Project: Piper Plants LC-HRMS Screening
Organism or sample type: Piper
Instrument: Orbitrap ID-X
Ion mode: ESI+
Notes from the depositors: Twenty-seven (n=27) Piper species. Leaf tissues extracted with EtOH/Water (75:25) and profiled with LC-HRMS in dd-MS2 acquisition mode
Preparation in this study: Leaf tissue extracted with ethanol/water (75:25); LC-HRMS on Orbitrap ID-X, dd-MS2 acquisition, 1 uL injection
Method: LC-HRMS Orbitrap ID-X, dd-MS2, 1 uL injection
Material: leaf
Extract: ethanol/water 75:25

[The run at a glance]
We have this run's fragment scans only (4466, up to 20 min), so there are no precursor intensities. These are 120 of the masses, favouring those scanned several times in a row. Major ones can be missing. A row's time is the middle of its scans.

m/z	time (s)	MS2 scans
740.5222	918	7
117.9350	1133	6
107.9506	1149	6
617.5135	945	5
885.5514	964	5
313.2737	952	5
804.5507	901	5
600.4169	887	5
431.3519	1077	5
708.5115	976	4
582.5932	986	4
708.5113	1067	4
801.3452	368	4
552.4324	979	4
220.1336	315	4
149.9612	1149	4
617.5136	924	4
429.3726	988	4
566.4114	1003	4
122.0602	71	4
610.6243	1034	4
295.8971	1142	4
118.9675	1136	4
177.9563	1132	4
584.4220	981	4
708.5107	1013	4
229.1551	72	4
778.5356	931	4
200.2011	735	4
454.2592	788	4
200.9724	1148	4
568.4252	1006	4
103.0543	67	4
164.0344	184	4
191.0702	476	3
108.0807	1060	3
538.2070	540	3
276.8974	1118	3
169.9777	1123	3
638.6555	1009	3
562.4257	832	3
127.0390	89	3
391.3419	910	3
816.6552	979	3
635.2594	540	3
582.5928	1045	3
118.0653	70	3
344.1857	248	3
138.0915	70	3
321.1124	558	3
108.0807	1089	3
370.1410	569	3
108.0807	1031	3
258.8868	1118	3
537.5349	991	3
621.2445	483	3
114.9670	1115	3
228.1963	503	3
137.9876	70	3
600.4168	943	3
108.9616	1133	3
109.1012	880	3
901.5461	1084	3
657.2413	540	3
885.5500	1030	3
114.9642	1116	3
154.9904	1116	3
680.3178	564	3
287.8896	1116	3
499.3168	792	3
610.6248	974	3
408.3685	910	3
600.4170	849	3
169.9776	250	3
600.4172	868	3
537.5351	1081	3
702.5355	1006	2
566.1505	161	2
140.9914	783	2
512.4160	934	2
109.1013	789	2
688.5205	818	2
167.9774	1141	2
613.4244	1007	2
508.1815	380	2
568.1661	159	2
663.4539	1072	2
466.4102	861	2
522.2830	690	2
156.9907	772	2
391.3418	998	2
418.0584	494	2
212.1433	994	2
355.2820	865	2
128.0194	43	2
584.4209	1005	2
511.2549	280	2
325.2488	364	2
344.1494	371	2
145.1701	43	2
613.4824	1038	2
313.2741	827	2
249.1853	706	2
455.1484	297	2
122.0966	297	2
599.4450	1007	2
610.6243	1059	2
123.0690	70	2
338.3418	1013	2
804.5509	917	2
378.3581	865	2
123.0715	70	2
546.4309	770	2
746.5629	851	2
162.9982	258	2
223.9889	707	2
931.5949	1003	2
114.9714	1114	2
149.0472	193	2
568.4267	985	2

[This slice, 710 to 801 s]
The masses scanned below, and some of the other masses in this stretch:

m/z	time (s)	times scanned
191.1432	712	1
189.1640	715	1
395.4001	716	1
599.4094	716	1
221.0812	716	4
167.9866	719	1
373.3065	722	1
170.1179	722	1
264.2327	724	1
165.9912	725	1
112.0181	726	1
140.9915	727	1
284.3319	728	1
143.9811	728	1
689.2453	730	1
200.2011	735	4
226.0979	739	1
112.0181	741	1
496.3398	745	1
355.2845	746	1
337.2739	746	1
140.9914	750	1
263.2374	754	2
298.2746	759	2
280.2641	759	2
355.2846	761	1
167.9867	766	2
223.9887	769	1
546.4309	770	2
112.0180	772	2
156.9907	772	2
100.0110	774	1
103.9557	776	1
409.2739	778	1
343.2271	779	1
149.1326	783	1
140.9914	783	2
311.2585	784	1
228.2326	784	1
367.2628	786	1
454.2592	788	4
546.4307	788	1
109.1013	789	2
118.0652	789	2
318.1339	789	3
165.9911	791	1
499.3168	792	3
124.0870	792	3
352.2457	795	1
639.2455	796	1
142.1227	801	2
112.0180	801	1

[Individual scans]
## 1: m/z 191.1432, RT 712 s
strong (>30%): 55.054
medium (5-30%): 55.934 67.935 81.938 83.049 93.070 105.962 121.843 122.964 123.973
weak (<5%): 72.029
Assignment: Best ion formula, uncertain: C13H19O+.

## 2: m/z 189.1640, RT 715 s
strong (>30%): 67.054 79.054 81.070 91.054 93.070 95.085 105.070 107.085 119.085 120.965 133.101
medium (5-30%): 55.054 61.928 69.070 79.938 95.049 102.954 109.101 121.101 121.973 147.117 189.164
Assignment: The ion is C14H21+.

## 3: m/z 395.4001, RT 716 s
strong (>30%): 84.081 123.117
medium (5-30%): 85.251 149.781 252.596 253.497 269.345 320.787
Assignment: Best ion formula, uncertain: C25H51N2O+.

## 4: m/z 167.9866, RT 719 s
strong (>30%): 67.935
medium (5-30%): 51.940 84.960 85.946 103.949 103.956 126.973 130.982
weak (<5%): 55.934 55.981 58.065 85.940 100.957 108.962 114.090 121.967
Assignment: Reads as inorganic or metal-containing ion.

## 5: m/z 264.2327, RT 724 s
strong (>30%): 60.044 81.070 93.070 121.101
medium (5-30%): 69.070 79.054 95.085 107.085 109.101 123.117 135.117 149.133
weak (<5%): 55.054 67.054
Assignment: The ion is C17H30NO+. Class: Prenol lipids.
Structure candidates for C17H29NO [M+H]+, most likely first: CC(=O)NC1(C)CCC(C(C)=CC=CC(C)C)CC1 16%; CC(=O)NC(C)(CCC=C(C)C)C1CC=C(C)CC1 (in silico) 6%; CC(=O)NC12CCCC(C)(CCC3C1CC3(C)C)C2 4%; none of these 74%

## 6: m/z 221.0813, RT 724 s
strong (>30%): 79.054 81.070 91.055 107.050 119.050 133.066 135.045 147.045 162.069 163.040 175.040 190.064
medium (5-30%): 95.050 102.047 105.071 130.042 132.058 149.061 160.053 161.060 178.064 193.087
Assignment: Precursor loses C2H4O2 to 161.060. Fragments with one fitting formula: 95.050 C6H7O+, 91.055 C7H7+, 81.070 C6H9+, 79.054 C6H7+. Commonly read as 91.055 (benzyl or tropylium), though other structures fit.

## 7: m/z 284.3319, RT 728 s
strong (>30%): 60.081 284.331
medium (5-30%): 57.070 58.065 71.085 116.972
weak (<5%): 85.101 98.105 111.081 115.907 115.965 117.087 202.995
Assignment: C19H42N+; most likely C19H42N as [M]+. No structure assigned. Class: Organonitrogen compounds.
Structure candidates for C19H42N [M]+, most likely first: cetrimonium, CCCCCCCCCCCCCCCC[N+](C)(C)C 17%; none of these 83%

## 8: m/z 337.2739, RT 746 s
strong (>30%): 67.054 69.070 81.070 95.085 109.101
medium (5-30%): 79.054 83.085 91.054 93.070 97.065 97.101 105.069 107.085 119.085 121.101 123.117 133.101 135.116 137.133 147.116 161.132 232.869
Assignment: The ion is C21H37O3+.

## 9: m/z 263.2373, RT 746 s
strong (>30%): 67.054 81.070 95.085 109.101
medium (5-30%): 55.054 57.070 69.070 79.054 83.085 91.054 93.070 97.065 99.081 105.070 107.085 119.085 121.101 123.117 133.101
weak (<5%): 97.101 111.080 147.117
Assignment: The ion is C18H31O+.

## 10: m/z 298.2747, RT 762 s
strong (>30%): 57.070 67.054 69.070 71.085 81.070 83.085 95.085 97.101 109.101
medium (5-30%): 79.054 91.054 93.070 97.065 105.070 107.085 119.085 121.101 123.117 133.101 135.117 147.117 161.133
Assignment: The ion is C18H36NO2+.

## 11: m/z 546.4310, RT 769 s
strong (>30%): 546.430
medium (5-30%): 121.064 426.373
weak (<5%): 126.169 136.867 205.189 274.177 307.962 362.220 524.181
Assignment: Best ion formula, uncertain: C37H56NO2+.

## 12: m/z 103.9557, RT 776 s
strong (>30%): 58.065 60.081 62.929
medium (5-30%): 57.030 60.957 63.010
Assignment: No annotation.

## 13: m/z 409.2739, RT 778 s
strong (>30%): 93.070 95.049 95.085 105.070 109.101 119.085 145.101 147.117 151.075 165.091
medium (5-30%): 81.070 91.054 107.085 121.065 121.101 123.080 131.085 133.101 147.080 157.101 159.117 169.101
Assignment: C27H37O3+; most likely C27H36O3 as [M+H]+. No structure assigned. Class: Prenol lipids.
Structure candidates for C27H36O3 [M+H]+, most likely first: Apo-10'-violaxanthal, CC(C=CC=O)=CC=CC=C(C)C=CC=C(C)C=CC12OC1(C)CC(O)CC2(C)C 23%; CC(C=CC=O)=CC=CC=C(C)C=CC=C(C)C1C=C2C(C)(C)CC(O)CC2(C)O1 (in silico) 5%; CC(=O)CCCC(C)(C)C(=O)C=CC(C)=CC=CC(C)=CC=CC=C(C)C=CC=O 3%; none of these 69%

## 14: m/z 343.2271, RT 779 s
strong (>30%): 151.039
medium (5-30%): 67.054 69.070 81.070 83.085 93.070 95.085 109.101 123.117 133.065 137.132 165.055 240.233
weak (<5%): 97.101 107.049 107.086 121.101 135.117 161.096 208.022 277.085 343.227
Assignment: C22H31O3+; most likely C22H30O3 as [M+H]+. No structure assigned. Class: Prenol lipids.
Structure candidates for C22H30O3 [M+H]+, most likely first: CC(C)=CCCC(C)=CCCC(C)=CCc1cc(C(=O)O)ccc1O 44%; CC(C)=CCCC(C)=CCCC(C)=CCc1ccc(C(=O)O)c(O)c1 4%; none of these 52%

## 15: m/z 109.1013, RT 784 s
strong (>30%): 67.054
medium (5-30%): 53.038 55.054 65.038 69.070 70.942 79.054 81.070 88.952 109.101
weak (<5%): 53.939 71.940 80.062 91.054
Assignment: The ion is C8H13+.

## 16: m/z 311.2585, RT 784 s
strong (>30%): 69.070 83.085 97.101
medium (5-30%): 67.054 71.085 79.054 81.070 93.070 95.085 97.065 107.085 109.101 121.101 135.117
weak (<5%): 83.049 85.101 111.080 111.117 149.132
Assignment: The ion is C19H35O3+.

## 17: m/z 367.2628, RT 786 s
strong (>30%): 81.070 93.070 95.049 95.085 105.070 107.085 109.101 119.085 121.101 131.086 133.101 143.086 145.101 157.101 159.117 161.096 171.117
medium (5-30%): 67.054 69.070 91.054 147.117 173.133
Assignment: The ion is C25H35O2+.
Structure candidates, most likely first: CC(C=O)=CC=CC=C(C)C=CC=C(C)C=CC1C(C)=CC(O)CC1(C)C as [M+H]+ 19%; CC(C=O)=CC=CC=C(C)C=CC=C(C)C=CC1(O)C(C)(C)CCCC1(C)O as [M+H-H2O]+ 8%; none of these 73%

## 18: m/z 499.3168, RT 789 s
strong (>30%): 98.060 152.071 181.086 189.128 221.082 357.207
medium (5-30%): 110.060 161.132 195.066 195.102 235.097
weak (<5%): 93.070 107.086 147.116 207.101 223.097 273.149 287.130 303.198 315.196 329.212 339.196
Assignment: Fragments with one fitting formula: 161.132 C12H17+, 152.071 C8H10NO2+, 110.060 C6H8NO+, 98.060 C5H8NO+.

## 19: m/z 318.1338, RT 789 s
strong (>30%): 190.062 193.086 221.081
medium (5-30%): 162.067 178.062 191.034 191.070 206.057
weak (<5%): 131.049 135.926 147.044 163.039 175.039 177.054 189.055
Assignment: Neutral formula C17H19NO5 ([M+H]+); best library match Piperlongumine, SMILES O(C)c1c(OC)cc(C=CC(=O)N2CCC=CC2=O)cc1OC.

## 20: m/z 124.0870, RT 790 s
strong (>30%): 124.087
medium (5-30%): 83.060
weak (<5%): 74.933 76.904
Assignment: The ion is C6H10N3+.

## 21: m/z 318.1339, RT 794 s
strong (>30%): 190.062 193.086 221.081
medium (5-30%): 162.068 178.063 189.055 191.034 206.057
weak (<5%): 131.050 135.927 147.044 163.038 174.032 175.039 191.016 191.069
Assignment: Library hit: Piperlongumine; C17H19NO5; [M+H]+; COc1cc(C=CC(=O)N2CCC=CC2=O)cc(OC)c1OC. (Cinnamic acids and derivatives)

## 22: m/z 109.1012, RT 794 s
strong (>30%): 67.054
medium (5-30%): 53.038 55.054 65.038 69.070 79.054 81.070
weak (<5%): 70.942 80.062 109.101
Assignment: The ion is C8H13+.

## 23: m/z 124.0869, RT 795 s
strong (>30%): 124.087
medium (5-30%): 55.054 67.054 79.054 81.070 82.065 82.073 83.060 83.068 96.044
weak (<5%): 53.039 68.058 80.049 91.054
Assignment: The ion is C6H10N3+.

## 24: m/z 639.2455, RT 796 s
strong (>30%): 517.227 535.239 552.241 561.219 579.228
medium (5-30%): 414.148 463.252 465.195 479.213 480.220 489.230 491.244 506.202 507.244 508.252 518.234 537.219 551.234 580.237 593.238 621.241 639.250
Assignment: The ion is C35H35N4O8+. A better scan would help confirm this.

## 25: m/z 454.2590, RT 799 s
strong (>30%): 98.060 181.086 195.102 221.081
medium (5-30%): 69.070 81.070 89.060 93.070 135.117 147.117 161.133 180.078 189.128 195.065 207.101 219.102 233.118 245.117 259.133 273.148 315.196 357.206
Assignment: Best ion formula, uncertain: C27H36NO5+.

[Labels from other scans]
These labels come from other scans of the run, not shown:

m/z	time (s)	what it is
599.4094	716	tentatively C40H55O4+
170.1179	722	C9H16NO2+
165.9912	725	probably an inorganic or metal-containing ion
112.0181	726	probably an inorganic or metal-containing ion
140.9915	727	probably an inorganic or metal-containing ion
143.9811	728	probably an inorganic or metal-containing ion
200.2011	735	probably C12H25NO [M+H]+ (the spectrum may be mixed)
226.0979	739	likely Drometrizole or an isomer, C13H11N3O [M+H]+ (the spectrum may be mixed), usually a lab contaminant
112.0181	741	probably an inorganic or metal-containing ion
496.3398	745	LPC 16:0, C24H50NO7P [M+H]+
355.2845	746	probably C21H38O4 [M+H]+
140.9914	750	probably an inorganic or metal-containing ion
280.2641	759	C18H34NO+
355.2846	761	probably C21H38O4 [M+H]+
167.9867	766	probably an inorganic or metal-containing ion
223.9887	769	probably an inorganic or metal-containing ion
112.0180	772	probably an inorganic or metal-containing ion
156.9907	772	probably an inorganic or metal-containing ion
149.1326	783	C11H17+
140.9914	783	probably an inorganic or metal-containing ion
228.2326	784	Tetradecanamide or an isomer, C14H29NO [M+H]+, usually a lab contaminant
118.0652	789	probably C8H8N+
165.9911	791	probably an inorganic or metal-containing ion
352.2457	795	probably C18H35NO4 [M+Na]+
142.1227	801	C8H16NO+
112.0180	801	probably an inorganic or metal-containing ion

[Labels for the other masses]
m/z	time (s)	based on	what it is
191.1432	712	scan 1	tentatively C13H19O+
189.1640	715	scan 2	C14H21+
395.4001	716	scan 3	tentatively C25H51N2O+
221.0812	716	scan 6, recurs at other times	unknown (perhaps background, or a peak's tail)
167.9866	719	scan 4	probably an inorganic or metal-containing ion
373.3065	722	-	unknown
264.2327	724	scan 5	C17H30NO+
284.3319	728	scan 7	probably C19H42N [M]+
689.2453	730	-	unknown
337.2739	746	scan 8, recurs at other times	C21H37O3+ (perhaps background, or a peak's tail)
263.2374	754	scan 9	C18H31O+
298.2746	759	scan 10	C18H36NO2+
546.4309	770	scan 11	tentatively C37H56NO2+
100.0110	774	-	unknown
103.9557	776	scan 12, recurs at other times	unknown (perhaps background, or a peak's tail)
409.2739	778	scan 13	probably C27H36O3 [M+H]+
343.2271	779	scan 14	probably C22H30O3 [M+H]+
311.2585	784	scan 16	C19H35O3+
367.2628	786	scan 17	C25H35O2+
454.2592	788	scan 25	tentatively C27H36NO5+
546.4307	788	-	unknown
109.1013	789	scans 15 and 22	C8H13+
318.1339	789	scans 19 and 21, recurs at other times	putatively Piperlongumine, C17H19NO5 [M+H]+ (perhaps background, or a peak's tail)
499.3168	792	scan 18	unknown
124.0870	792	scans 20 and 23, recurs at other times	C6H10N3+ (perhaps background, or a peak's tail)
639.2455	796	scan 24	probably C35H35N4O8+